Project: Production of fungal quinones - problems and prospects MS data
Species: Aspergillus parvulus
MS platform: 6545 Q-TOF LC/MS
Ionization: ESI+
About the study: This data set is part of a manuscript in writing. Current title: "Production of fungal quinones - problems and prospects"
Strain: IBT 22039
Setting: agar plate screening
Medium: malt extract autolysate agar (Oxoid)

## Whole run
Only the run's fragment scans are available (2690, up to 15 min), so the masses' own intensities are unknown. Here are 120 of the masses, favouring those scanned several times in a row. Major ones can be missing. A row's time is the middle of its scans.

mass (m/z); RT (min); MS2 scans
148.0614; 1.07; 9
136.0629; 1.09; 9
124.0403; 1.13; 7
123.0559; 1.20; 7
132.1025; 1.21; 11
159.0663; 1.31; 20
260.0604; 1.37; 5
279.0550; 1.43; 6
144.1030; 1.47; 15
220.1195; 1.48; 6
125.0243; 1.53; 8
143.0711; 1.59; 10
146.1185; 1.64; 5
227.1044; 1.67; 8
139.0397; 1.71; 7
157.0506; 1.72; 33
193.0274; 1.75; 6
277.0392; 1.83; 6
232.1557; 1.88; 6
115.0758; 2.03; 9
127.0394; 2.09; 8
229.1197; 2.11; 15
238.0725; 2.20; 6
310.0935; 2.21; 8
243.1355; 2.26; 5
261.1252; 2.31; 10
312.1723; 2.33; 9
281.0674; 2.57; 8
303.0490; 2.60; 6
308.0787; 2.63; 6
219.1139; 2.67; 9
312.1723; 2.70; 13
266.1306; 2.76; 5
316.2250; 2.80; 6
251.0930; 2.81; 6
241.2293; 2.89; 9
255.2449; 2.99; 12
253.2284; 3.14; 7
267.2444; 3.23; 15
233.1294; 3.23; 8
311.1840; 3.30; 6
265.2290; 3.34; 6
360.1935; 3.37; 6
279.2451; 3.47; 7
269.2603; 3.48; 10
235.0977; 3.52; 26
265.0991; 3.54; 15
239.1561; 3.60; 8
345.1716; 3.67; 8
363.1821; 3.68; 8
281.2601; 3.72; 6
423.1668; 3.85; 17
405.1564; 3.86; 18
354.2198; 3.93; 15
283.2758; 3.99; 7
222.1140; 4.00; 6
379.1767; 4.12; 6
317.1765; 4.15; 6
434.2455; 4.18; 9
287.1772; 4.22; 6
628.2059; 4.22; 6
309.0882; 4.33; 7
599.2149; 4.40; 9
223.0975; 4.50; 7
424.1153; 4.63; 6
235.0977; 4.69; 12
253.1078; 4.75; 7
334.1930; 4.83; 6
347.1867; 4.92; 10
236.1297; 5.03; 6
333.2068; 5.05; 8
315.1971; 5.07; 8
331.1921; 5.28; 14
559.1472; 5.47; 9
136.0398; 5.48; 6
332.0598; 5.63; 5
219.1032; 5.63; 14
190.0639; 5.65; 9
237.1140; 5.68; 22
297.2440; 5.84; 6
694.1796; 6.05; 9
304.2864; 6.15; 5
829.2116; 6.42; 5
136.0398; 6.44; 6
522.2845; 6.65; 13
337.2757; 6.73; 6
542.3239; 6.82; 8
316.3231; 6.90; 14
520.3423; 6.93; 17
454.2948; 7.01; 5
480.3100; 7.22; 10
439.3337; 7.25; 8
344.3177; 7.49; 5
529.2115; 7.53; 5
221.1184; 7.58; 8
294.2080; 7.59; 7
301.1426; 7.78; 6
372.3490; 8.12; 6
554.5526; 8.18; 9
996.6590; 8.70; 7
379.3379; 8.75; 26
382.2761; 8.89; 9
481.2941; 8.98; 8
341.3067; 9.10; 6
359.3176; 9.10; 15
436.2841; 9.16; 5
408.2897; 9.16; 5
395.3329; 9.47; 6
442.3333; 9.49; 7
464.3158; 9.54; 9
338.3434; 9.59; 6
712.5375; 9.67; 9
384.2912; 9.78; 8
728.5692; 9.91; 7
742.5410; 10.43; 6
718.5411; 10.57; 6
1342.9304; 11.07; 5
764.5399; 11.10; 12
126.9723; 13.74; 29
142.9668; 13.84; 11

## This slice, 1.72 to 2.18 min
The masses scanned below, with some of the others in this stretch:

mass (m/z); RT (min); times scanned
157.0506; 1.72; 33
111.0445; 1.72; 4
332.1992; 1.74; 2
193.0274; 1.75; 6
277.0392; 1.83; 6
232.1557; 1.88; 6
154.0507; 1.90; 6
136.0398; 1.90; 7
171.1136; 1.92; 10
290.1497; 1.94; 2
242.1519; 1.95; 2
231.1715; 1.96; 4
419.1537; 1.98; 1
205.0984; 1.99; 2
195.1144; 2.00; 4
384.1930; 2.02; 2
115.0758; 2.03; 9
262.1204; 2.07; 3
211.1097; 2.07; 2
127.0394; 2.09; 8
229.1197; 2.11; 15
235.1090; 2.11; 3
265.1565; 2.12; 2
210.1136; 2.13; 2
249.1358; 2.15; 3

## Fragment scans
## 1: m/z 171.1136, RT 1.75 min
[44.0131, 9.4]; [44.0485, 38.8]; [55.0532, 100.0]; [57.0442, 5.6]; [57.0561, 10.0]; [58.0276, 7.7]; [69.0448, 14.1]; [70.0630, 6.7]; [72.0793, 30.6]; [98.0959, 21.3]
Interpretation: Tentatively 2-methyl-5-propan-2-yl-2,5-dihydropyrazine-3,6-diol, CC1N=C(O)C(C(C)C)N=C1O (C8H14N2O2, [M+H]+).
Structure candidates for C8H14N2O2 [M+H]+, most likely first:
2-methyl-5-propan-2-yl-2,5-dihydropyrazine-3,6-diol, CC1N=C(O)C(C(C)C)N=C1O (0.58)
something else (0.42)
Fragment ions:
m/z 44.0131 CH2NO+ (C7H13NO lost)
m/z 44.0485 C2H6N+ (C6H9NO2 lost)
m/z 55.0532 C4H7+ (C4H8N2O2 lost)
m/z 57.0442 C2H5N2+ (C6H10O2 lost)
m/z 58.0276 C2H4NO+ (C6H11NO lost)
m/z 69.0448 C3H5N2+ (C5H10O2 lost)
m/z 72.0793 C4H10N+ (C4H5NO2 lost)
m/z 98.0959 C6H12N+ (C2H3NO2 lost)

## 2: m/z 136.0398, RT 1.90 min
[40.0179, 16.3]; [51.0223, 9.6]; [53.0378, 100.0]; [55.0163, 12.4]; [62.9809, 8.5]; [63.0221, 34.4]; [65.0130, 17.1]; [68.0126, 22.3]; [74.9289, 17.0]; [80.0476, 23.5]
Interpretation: C7H6NO2+; most likely C7H5NO2 as [M+H]+. No structure assigned.
Fragment ions:
m/z 40.0179 C2H2N+ (C5H4O2 lost)
m/z 51.0223 C4H3+ (C3H3NO2 lost)
m/z 53.0378 C4H5+ (C3HNO2 lost)
m/z 63.0221 C5H3+ (C2H3NO2 lost)
m/z 68.0126 C3H2NO+ (C4H4O lost)

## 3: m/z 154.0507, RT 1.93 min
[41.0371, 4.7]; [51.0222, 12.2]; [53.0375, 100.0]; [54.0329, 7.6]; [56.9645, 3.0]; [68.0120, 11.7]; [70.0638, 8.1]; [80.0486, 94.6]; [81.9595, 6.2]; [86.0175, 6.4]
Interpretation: The ion is C7H8NO3+.
Fragment ions:
m/z 51.0222 C4H3+ (C3H5NO3 lost)
m/z 53.0375 C4H5+ (C3H3NO3 lost)
m/z 54.0329 C3H4N+ (C4H4O3 lost)
m/z 68.0120 C3H2NO+ (C4H6O2 lost)
m/z 70.0638 C4H8N+ (C3O3 lost)
m/z 80.0486 C5H6N+ (C2H2O3 lost)

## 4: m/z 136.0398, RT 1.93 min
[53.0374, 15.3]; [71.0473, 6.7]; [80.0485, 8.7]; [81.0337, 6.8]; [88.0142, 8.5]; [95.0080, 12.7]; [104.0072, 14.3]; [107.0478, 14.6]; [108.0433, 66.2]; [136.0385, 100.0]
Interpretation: The ion is C7H6NO2+. A better scan would help confirm this.
Structure candidates for C7H5NO2 [M+H]+, most likely first:
1H-pyrano[3,4-b]pyrrol-7-one, O=c1occc2cc[nH]c12 (0.10)
2H-pyrano[3,4-c]pyrrol-4-one, O=c1occc2c[nH]cc12 (0.08)
pyridine-3,5-dicarbaldehyde, O=Cc1cncc(C=O)c1 (0.03)
4H-furo[3,2-b]pyrrole-5-carbaldehyde, O=Cc1cc2occc2[nH]1 (0.03)
something else (0.76)
Fragment ions:
m/z 53.0374 C4H5+ (C3HNO2 lost)
m/z 80.0485 C5H6N+ (C2O2 lost)
m/z 81.0337 C5H5O+ (C2HNO lost)
m/z 108.0433 C6H6NO+ (CO lost)
m/z 136.0385 C7H6NO2+ (precursor)

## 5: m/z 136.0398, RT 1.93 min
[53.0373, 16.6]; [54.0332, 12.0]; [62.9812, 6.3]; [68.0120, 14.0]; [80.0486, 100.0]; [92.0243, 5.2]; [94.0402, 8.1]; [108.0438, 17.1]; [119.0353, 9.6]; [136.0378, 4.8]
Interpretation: The ion is C7H6NO2+.
Fragment ions:
m/z 53.0373 C4H5+ (C3HNO2 lost)
m/z 54.0332 C3H4N+ (C4H2O2 lost)
m/z 68.0120 C3H2NO+ (C4H4O lost)
m/z 80.0486 C5H6N+ (C2O2 lost)
m/z 108.0438 C6H6NO+ (CO lost)
m/z 136.0378 C7H6NO2+ (precursor)

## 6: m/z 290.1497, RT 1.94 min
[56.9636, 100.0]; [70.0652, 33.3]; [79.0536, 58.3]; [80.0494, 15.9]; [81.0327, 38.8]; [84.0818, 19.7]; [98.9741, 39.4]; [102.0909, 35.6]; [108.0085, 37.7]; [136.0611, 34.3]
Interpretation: C13H21N3NaO3+; most likely C13H21N3O3 as [M+Na]+. No structure assigned. Likely class: Carboxylic acids and derivatives. Another ion of the same compound would help confirm this.
Fragment ions:
m/z 70.0652 C4H8N+
m/z 79.0536 C6H7+
m/z 80.0494 C5H6N+
m/z 81.0327 C5H5O+
m/z 102.0909 C5H12NO+ (C8H9N2NaO2 lost)
m/z 136.0611 C7H8N2O+•

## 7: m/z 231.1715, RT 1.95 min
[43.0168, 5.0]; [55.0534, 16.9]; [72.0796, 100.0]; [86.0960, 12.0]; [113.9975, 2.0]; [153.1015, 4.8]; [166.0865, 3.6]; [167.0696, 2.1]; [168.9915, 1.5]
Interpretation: Tentatively Valylleucine, CC(C)CC(NC(=O)C(N)C(C)C)C(=O)O or a related isomer (C11H22N2O3, [M+H]+). Likely class: Carboxylic acids and derivatives.
Fragment ions:
m/z 43.0168 C2H3O+ (C9H20N2O2 lost)
m/z 55.0534 C4H7+ (C7H16N2O3 lost)
m/z 72.0796 C4H10N+ (C7H13NO3 lost)
m/z 86.0960 C5H12N+ (C6H11NO3 lost)
m/z 153.1015 C8H13N2O+

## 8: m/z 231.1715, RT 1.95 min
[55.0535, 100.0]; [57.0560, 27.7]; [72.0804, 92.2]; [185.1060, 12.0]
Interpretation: Tentatively Valylleucine, CC(C)CC(NC(=O)C(N)C(C)C)C(=O)O or a related isomer (C11H22N2O3, [M+H]+). Likely class: Carboxylic acids and derivatives.
Fragment ions:
m/z 55.0535 C4H7+ (C7H16N2O3 lost)
m/z 72.0804 C4H10N+ (C7H13NO3 lost)

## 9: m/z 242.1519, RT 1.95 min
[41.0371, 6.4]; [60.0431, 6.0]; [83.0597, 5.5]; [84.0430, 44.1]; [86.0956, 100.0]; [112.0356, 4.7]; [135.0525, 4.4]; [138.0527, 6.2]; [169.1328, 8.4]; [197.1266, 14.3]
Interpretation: Tentatively CC(C)CC1NC(=O)C(CCC(N)=O)NC1=O or a related isomer (C11H19N3O3, [M+H]+). Likely class: Carboxylic acids and derivatives.
Fragment ions:
m/z 60.0431 C2H6NO+ (C9H14N2O2 lost)
m/z 83.0597 C4H7N2+ (C7H13NO3 lost)
m/z 84.0430 C4H6NO+ (C7H14N2O2 lost)
m/z 86.0956 C5H12N+ (C6H8N2O3 lost)
m/z 169.1328 C9H17N2O+ (C2H3NO2 lost)
m/z 197.1266 C10H17N2O2+ (CH3NO lost)

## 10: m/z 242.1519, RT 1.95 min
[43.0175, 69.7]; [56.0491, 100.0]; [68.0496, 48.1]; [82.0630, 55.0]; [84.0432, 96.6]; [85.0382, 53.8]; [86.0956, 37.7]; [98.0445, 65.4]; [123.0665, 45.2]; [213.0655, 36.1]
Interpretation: Tentatively CC(C)CC1NC(=O)C(CCC(N)=O)NC1=O or a related isomer (C11H19N3O3, [M+H]+). Likely class: Carboxylic acids and derivatives. A better scan would help confirm this.
Fragment ions:
m/z 43.0175 C2H3O+ (C9H17N3O2 lost)
m/z 56.0491 C3H6N+ (C8H14N2O3 lost)
m/z 68.0496 C4H6N+ (C7H14N2O3 lost)
m/z 84.0432 C4H6NO+ (C7H14N2O2 lost)
m/z 85.0382 C3H5N2O+ (C8H15NO2 lost)
m/z 86.0956 C5H12N+ (C6H8N2O3 lost)
m/z 123.0665 C7H9NO+•

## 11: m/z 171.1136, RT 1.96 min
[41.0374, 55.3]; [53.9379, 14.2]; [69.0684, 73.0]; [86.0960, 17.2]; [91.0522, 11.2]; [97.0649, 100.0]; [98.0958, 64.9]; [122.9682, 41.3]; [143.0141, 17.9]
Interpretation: Tentatively 5,5-diethyl-1,3-diazinane-4,6-dione, CCC1(CC)C(=O)NCNC1=O (C8H14N2O2, [M+H]+).
Structure candidates for C8H14N2O2 [M+H]+, most likely first:
5,5-diethyl-1,3-diazinane-4,6-dione, CCC1(CC)C(=O)NCNC1=O (0.64)
3,3-diethylpiperazine-2,5-dione, CCC1(CC)NC(=O)CNC1=O (0.09)
something else (0.27)
Fragment ions:
m/z 41.0374 C3H5+ (C5H10N2O2 lost)
m/z 69.0684 C5H9+ (C3H6N2O2 lost)
m/z 86.0960 C5H12N+ (C3H3NO2 lost)
m/z 97.0649 C6H9O+ (C2H6N2O lost)
m/z 98.0958 C6H12N+ (C2H3NO2 lost)

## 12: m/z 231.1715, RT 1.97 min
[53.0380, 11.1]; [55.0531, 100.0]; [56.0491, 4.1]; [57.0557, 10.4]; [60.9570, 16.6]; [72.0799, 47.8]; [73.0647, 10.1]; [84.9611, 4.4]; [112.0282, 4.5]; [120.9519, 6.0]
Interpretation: Tentatively Valylleucine, CC(C)CC(NC(=O)C(N)C(C)C)C(=O)O or a related isomer (C11H22N2O3, [M+H]+). Likely class: Carboxylic acids and derivatives.
Fragment ions:
m/z 53.0380 C4H5+ (C7H18N2O3 lost)
m/z 55.0531 C4H7+ (C7H16N2O3 lost)
m/z 56.0491 C3H6N+ (C8H17NO3 lost)
m/z 72.0799 C4H10N+ (C7H13NO3 lost)
m/z 73.0647 C4H9O+ (C7H14N2O2 lost)

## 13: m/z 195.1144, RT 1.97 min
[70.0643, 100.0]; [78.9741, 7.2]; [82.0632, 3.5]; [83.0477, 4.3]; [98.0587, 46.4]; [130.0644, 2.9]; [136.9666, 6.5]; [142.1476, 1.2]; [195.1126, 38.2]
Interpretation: Likely O=C1C2CCCN2C(=O)C2CCCN12 or a close isomer (C10H14N2O2, [M+H]+). Likely class: Carboxylic acids and derivatives.
Fragment ions:
m/z 70.0643 C4H8N+ (C6H7NO2 lost)
m/z 83.0477 C5H7O+ (C5H8N2O lost)
m/z 98.0587 C5H8NO+ (C5H7NO lost)
m/z 195.1126 C10H15N2O2+ (precursor)

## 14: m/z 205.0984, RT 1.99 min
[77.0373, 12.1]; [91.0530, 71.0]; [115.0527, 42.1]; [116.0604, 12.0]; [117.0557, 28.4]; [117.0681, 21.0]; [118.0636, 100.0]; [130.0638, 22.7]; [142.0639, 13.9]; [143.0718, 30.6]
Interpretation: C11H13N2O2+; most likely C11H12N2O2 as [M+H]+. No structure assigned.
Fragment ions:
m/z 77.0373 C6H5+ (C5H8N2O2 lost)
m/z 91.0530 C7H7+ (C4H6N2O2 lost)
m/z 115.0527 C9H7+ (C2H6N2O2 lost)
m/z 116.0604 C9H8+•
m/z 117.0557 C8H7N+•
m/z 117.0681 C9H9+ (C2H4N2O2 lost)
m/z 118.0636 C8H8N+ (C3H5NO2 lost)
m/z 130.0638 C9H8N+ (C2H5NO2 lost)
m/z 142.0639 C10H8N+ (CH5NO2 lost)
m/z 143.0718 C10H9N+•

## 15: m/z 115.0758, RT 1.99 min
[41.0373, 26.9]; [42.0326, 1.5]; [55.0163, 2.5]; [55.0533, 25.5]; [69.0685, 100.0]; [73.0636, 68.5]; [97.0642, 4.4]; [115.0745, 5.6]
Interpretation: C6H11O2+; most likely C6H10O2 as [M+H]+. No structure assigned.
Fragment ions:
m/z 41.0373 C3H5+ (C3H6O2 lost)
m/z 55.0533 C4H7+ (C2H4O2 lost)
m/z 69.0685 C5H9+ (CH2O2 lost)
m/z 73.0636 C4H9O+ (C2H2O lost)
m/z 97.0642 C6H9O+ (H2O lost)
m/z 115.0745 C6H11O2+ (precursor)

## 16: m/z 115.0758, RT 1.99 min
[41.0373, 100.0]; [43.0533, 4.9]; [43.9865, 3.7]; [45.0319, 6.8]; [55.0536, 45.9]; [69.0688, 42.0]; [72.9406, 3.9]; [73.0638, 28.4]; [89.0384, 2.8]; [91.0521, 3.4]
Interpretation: C6H11O2+; most likely C6H10O2 as [M+H]+. No structure assigned.
Fragment ions:
m/z 41.0373 C3H5+ (C3H6O2 lost)
m/z 43.0533 C3H7+ (C3H4O2 lost)
m/z 55.0536 C4H7+ (C2H4O2 lost)
m/z 69.0688 C5H9+ (CH2O2 lost)
m/z 73.0638 C4H9O+ (C2H2O lost)

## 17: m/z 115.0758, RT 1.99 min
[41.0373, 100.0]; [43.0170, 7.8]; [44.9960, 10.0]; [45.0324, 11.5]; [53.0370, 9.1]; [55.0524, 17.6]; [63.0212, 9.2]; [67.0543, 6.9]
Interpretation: Tentatively Gamma-Caprolactone, CCC1CCC(=O)O1 or a related isomer (C6H10O2, [M+H]+).
Structure candidates for C6H10O2 [M+H]+, most likely first:
Gamma-Caprolactone, CCC1CCC(=O)O1 (0.33)
Caprolactone, O=C1CCCCCO1 (0.06)
Cyclopentanecarboxylic acid, O=C(O)C1CCCC1 (0.04)
something else (0.57)
Fragment ions:
m/z 41.0373 C3H5+ (C3H6O2 lost)
m/z 43.0170 C2H3O+ (C4H8O lost)
m/z 44.9960 CHO2+ (C5H10 lost)
m/z 45.0324 C2H5O+ (C4H6O lost)
m/z 67.0543 C5H7+ (CH4O2 lost)

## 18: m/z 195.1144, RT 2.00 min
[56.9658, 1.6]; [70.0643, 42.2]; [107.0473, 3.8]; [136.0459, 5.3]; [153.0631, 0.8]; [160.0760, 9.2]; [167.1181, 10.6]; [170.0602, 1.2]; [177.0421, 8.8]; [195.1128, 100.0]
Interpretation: Tentatively O=C1C2CCCN2C(=O)C2CCCN12 or a related isomer (C10H14N2O2, [M+H]+). A better scan would help confirm this.
Fragment ions:
m/z 70.0643 C4H8N+ (C6H7NO2 lost)
m/z 195.1128 C10H15N2O2+ (precursor)

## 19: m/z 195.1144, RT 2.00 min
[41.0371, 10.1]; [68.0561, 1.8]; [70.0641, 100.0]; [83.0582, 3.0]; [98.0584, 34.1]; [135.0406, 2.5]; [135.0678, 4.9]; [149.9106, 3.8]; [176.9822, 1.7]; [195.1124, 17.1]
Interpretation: Tentatively O=C1C2CCCN2C(=O)C2CCCN12 or a related isomer (C10H14N2O2, [M+H]+).
Fragment ions:
m/z 70.0641 C4H8N+ (C6H7NO2 lost)
m/z 98.0584 C5H8NO+ (C5H7NO lost)
m/z 195.1124 C10H15N2O2+ (precursor)

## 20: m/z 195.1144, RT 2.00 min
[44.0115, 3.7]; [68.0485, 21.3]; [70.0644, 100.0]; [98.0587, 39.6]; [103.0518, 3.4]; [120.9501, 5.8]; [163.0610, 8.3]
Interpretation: The ion is C10H15N2O2+.
Fragment ions:
m/z 68.0485 C4H6N+ (C6H9NO2 lost)
m/z 70.0644 C4H8N+ (C6H7NO2 lost)
m/z 98.0587 C5H8NO+ (C5H7NO lost)

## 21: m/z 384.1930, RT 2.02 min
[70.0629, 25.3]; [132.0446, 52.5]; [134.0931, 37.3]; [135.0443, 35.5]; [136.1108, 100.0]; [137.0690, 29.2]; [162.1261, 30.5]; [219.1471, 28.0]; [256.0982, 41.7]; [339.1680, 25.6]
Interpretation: Mass differences fit CH3NO to 339.1680. Small ions: 162.1261 C11H16N+, 136.1108 C9H14N+. No formula scored well. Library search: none.

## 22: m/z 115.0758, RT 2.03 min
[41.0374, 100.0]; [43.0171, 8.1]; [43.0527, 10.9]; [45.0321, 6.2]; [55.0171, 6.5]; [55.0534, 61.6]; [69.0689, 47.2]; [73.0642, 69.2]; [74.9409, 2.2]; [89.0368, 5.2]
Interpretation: C6H11O2+; most likely C6H10O2 as [M+H]+. No structure assigned.
Fragment ions:
m/z 41.0374 C3H5+ (C3H6O2 lost)
m/z 43.0171 C2H3O+ (C4H8O lost)
m/z 55.0171 C3H3O+ (C3H8O lost)
m/z 55.0534 C4H7+ (C2H4O2 lost)
m/z 69.0689 C5H9+ (CH2O2 lost)
m/z 73.0642 C4H9O+ (C2H2O lost)

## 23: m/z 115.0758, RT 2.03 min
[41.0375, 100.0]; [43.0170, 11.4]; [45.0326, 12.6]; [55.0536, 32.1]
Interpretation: Tentatively Gamma-Caprolactone, CCC1CCC(=O)O1 (C6H10O2, [M+H]+).
Structure candidates for C6H10O2 [M+H]+, most likely first:
Gamma-Caprolactone, CCC1CCC(=O)O1 (0.51)
5-Hexanolide, CC1CCCC(=O)O1 (0.04)
something else (0.45)
Fragment ions:
m/z 41.0375 C3H5+ (C3H6O2 lost)
m/z 43.0170 C2H3O+ (C4H8O lost)
m/z 45.0326 C2H5O+ (C4H6O lost)
m/z 55.0536 C4H7+ (C2H4O2 lost)

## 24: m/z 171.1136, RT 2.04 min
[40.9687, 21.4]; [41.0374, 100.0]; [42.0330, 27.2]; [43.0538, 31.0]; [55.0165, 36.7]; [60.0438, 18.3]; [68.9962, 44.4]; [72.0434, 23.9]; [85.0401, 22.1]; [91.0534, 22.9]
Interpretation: C8H15N2O2+; most likely C8H14N2O2 as [M+H]+. No structure assigned.
Structure candidates for C8H14N2O2 [M+H]+, most likely first:
3-(2-methylpropyl)piperazine-2,5-dione, CC(C)CC1NC(=O)CNC1=O (0.07)
6-(2-methylpropyl)-1,3-diazinane-2,4-dione, CC(C)CC1CC(=O)NC(=O)N1 (0.06)
something else (0.87)
Fragment ions:
m/z 41.0374 C3H5+ (C5H10N2O2 lost)
m/z 42.0330 C2H4N+ (C6H11NO2 lost)
m/z 43.0538 C3H7+ (C5H8N2O2 lost)
m/z 55.0165 C3H3O+ (C5H12N2O lost)
m/z 60.0438 C2H6NO+ (C6H9NO lost)
m/z 68.9962 C3HO2+ (C5H14N2 lost)
m/z 72.0434 C3H6NO+ (C5H9NO lost)
m/z 85.0401 C3H5N2O+ (C5H10O lost)
m/z 91.0534 C7H7+

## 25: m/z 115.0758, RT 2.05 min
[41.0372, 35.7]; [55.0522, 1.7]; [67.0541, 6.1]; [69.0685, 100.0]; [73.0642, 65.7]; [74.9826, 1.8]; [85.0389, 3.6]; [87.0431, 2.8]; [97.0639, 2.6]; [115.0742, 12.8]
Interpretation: C6H11O2+; most likely C6H10O2 as [M+H]+. No structure assigned. Likely class: Lactones.
Structure candidates for C6H10O2 [M+H]+, most likely first:
Caprolactone, O=C1CCCCCO1 (0.38)
5-Hexanolide, CC1CCCC(=O)O1 (0.07)
Gamma-Caprolactone, CCC1CCC(=O)O1 (0.05)
something else (0.50)
Fragment ions:
m/z 41.0372 C3H5+ (C3H6O2 lost)
m/z 67.0541 C5H7+ (CH4O2 lost)
m/z 69.0685 C5H9+ (CH2O2 lost)
m/z 73.0642 C4H9O+ (C2H2O lost)
m/z 115.0742 C6H11O2+ (precursor)

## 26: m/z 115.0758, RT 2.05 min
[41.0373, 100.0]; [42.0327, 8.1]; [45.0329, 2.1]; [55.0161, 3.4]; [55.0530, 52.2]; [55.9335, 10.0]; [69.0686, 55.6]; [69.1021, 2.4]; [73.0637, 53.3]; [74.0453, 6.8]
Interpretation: C6H11O2+; most likely C6H10O2 as [M+H]+. No structure assigned.
Fragment ions:
m/z 41.0373 C3H5+ (C3H6O2 lost)
m/z 55.0530 C4H7+ (C2H4O2 lost)
m/z 69.0686 C5H9+ (CH2O2 lost)
m/z 73.0637 C4H9O+ (C2H2O lost)

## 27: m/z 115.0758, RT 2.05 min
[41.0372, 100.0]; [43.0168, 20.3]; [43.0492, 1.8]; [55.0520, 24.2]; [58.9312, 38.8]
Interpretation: Likely Gamma-Caprolactone, CCC1CCC(=O)O1 (C6H10O2, [M+H]+).
Structure candidates for C6H10O2 [M+H]+, most likely first:
Gamma-Caprolactone, CCC1CCC(=O)O1 (0.90)
something else (0.10)
Fragment ions:
m/z 41.0372 C3H5+ (C3H6O2 lost)
m/z 43.0168 C2H3O+ (C4H8O lost)

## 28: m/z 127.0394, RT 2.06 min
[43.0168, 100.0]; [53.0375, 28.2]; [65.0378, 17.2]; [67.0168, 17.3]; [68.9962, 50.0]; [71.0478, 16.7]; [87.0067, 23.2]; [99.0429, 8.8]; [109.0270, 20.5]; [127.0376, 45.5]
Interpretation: The ion is C6H7O3+. Likely class: Pyrans.
Fragment ions:
m/z 43.0168 C2H3O+ (C4H4O2 lost)
m/z 53.0375 C4H5+ (C2H2O3 lost)
m/z 65.0378 C5H5+ (CH2O3 lost)
m/z 67.0168 C4H3O+ (C2H4O2 lost)
m/z 68.9962 C3HO2+ (C3H6O lost)
m/z 71.0478 C4H7O+ (C2O2 lost)
m/z 87.0067 C3H3O3+ (C3H4 lost)
m/z 99.0429 C5H7O2+ (CO lost)
m/z 109.0270 C6H5O2+ (H2O lost)
m/z 127.0376 C6H7O3+ (precursor)

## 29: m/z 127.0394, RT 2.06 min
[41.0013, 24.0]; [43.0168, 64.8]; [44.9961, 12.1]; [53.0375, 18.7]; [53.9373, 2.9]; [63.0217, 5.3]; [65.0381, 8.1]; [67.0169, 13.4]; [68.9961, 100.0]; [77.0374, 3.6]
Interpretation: The ion is C6H7O3+.
Fragment ions:
m/z 41.0013 C2HO+ (C4H6O2 lost)
m/z 43.0168 C2H3O+ (C4H4O2 lost)
m/z 44.9961 CHO2+ (C5H6O lost)
m/z 53.0375 C4H5+ (C2H2O3 lost)
m/z 63.0217 C5H3+ (CH2O2 + H2O lost)
m/z 65.0381 C5H5+ (CH2O3 lost)
m/z 67.0169 C4H3O+ (C2H4O2 lost)
m/z 68.9961 C3HO2+ (C3H6O lost)

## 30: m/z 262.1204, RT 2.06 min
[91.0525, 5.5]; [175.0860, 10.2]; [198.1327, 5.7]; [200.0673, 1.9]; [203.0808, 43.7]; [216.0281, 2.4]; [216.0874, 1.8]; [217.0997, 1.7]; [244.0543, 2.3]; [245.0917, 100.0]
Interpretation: The ion is C13H16N3O3+.
Fragment ions:
m/z 175.0860 C10H11N2O+ (C3H5NO2 lost)
m/z 203.0808 C11H11N2O2+ (C2H5NO lost)
m/z 245.0917 C13H13N2O3+ (NH3 lost)

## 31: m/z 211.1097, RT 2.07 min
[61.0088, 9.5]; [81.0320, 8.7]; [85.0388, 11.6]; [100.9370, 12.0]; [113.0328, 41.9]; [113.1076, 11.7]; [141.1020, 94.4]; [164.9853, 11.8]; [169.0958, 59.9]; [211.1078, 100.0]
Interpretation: The ion is C10H15N2O3+.
Structure candidates for C10H14N2O3 [M+H]+, most likely first:
1-acetyl-3-(2-methylpropylidene)piperazine-2,5-dione, CC(=O)N1CC(=O)NC(=CC(C)C)C1=O (0.15)
something else (0.85)
Fragment ions:
m/z 81.0320 C5H5O+ (C5H10N2O2 lost)
m/z 85.0388 C3H5N2O+ (C7H10O2 lost)
m/z 113.0328 C4H5N2O2+ (C6H10O lost)
m/z 113.1076 C6H13N2+ (C4H2O3 lost)
m/z 141.1020 C7H13N2O+ (C3H2O2 lost)
m/z 169.0958 C8H13N2O2+ (C2H2O lost)
m/z 211.1078 C10H15N2O3+ (precursor)

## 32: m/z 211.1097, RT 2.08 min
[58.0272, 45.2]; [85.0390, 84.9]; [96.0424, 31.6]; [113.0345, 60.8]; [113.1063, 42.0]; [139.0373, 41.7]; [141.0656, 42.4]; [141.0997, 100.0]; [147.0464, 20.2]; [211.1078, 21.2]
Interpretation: C10H15N2O3+; most likely C10H14N2O3 as [M+H]+. No structure assigned.
Structure candidates for C10H14N2O3 [M+H]+, most likely first:
Aprobarbital, C=CCC1(C(C)C)C(=O)NC(=O)NC1=O (0.29)
something else (0.71)
Fragment ions:
m/z 85.0390 C3H5N2O+ (C7H10O2 lost)
m/z 113.0345 C4H5N2O2+ (C6H10O lost)
m/z 113.1063 C6H13N2+ (C4H2O3 lost)
m/z 139.0373 C7H7O3+ (C3H8N2 lost)
m/z 141.0656 C6H9N2O2+ (C4H6O lost)
m/z 211.1078 C10H15N2O3+ (precursor)

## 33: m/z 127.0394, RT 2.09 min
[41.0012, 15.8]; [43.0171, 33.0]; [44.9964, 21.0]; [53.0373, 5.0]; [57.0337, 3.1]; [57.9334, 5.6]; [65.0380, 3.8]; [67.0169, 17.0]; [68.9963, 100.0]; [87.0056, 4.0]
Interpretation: The ion is C6H7O3+.
Fragment ions:
m/z 41.0012 C2HO+ (C4H6O2 lost)
m/z 43.0171 C2H3O+ (C4H4O2 lost)
m/z 44.9964 CHO2+ (C5H6O lost)
m/z 53.0373 C4H5+ (C2H2O3 lost)
m/z 67.0169 C4H3O+ (C2H4O2 lost)
m/z 68.9963 C3HO2+ (C3H6O lost)

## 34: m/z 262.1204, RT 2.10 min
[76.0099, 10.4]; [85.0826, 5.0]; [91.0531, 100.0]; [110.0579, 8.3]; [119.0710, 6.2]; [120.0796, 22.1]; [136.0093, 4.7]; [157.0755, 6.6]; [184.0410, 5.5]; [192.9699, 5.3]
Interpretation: C13H16N3O3+; most likely C13H15N3O3 as [M+H]+. No structure assigned.
Fragment ions:
m/z 91.0531 C7H7+ (C6H9N3O3 lost)
m/z 120.0796 C8H10N+ (C5H6N2O3 lost)
m/z 157.0755 C10H9N2+ (C3H7NO3 lost)

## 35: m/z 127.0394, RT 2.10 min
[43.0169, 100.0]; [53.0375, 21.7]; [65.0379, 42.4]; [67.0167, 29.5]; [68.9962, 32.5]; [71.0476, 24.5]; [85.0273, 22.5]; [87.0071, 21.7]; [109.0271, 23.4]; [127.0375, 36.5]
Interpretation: The ion is C6H7O3+. Likely class: Pyrans.
Fragment ions:
m/z 43.0169 C2H3O+ (C4H4O2 lost)
m/z 53.0375 C4H5+ (C2H2O3 lost)
m/z 65.0379 C5H5+ (CH2O3 lost)
m/z 67.0167 C4H3O+ (C2H4O2 lost)
m/z 68.9962 C3HO2+ (C3H6O lost)
m/z 85.0273 C4H5O2+ (C2H2O lost)
m/z 87.0071 C3H3O3+ (C3H4 lost)
m/z 109.0271 C6H5O2+ (H2O lost)
m/z 127.0375 C6H7O3+ (precursor)

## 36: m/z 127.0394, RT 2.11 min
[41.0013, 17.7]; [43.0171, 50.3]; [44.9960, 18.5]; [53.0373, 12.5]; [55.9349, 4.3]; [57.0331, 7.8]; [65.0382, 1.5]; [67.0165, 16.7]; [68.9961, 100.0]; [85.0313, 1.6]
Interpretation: The ion is C6H7O3+.
Fragment ions:
m/z 41.0013 C2HO+ (C4H6O2 lost)
m/z 43.0171 C2H3O+ (C4H4O2 lost)
m/z 44.9960 CHO2+ (C5H6O lost)
m/z 53.0373 C4H5+ (C2H2O3 lost)
m/z 57.0331 C3H5O+ (C3H2O2 lost)
m/z 67.0165 C4H3O+ (C2H4O2 lost)
m/z 68.9961 C3HO2+ (C3H6O lost)

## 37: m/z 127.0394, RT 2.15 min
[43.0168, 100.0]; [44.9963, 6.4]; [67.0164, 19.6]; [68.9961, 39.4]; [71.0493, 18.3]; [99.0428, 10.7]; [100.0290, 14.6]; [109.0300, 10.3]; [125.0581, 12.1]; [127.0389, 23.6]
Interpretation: The ion is C6H7O3+. Likely class: Pyrans.
Fragment ions:
m/z 43.0168 C2H3O+ (C4H4O2 lost)
m/z 44.9963 CHO2+ (C5H6O lost)
m/z 67.0164 C4H3O+ (C2H4O2 lost)
m/z 68.9961 C3HO2+ (C3H6O lost)
m/z 71.0493 C4H7O+ (C2O2 lost)
m/z 99.0428 C5H7O2+ (CO lost)
m/z 127.0389 C6H7O3+ (precursor)

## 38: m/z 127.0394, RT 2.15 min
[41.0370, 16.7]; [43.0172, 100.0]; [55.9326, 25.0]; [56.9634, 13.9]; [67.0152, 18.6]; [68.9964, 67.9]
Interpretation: The ion is C6H7O3+.
Fragment ions:
m/z 43.0172 C2H3O+ (C4H4O2 lost)
m/z 68.9964 C3HO2+ (C3H6O lost)

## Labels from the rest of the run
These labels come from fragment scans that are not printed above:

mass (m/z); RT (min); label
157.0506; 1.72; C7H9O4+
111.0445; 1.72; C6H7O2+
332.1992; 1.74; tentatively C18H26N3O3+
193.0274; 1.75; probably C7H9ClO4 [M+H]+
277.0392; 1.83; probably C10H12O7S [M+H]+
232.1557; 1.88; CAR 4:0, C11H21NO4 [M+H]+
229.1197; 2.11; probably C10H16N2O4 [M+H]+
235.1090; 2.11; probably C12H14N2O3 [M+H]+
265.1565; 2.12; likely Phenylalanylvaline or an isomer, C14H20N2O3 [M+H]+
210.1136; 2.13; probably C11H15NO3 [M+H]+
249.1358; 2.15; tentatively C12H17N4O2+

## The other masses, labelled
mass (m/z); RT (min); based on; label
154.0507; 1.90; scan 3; C7H8NO3+
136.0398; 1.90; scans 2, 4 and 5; probably C7H5NO2 [M+H]+
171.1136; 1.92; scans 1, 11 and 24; tentatively 2-methyl-5-propan-2-yl-2,5-dihydropyrazine-3,6-diol, C8H14N2O2 [M+H]+
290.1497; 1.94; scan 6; probably C13H21N3O3 [M+Na]+
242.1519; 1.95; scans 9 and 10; tentatively CC(C)CC1NC(=O)C(CCC(N)=O)NC1=O or an isomer, C11H19N3O3 [M+H]+
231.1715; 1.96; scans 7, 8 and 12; tentatively Valylleucine or an isomer, C11H22N2O3 [M+H]+
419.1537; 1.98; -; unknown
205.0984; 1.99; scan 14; probably C11H12N2O2 [M+H]+
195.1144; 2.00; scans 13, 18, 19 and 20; likely O=C1C2CCCN2C(=O)C2CCCN12 or an isomer, C10H14N2O2 [M+H]+
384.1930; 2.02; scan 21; unknown
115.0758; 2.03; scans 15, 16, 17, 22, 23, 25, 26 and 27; likely Gamma-Caprolactone, C6H10O2 [M+H]+
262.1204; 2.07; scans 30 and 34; probably C13H15N3O3 [M+H]+
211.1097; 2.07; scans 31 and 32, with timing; probably [M+H-H2O]+ of the molecule that gives 229.1197 (C10H16N2O4)
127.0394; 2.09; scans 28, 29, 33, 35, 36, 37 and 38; C6H7O3+

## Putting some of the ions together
- At 2.11 min, 2 masses probably come from one molecule, C10H16N2O4: 229.1197 [M+H]+ and 211.1097 [M+H-H2O]+.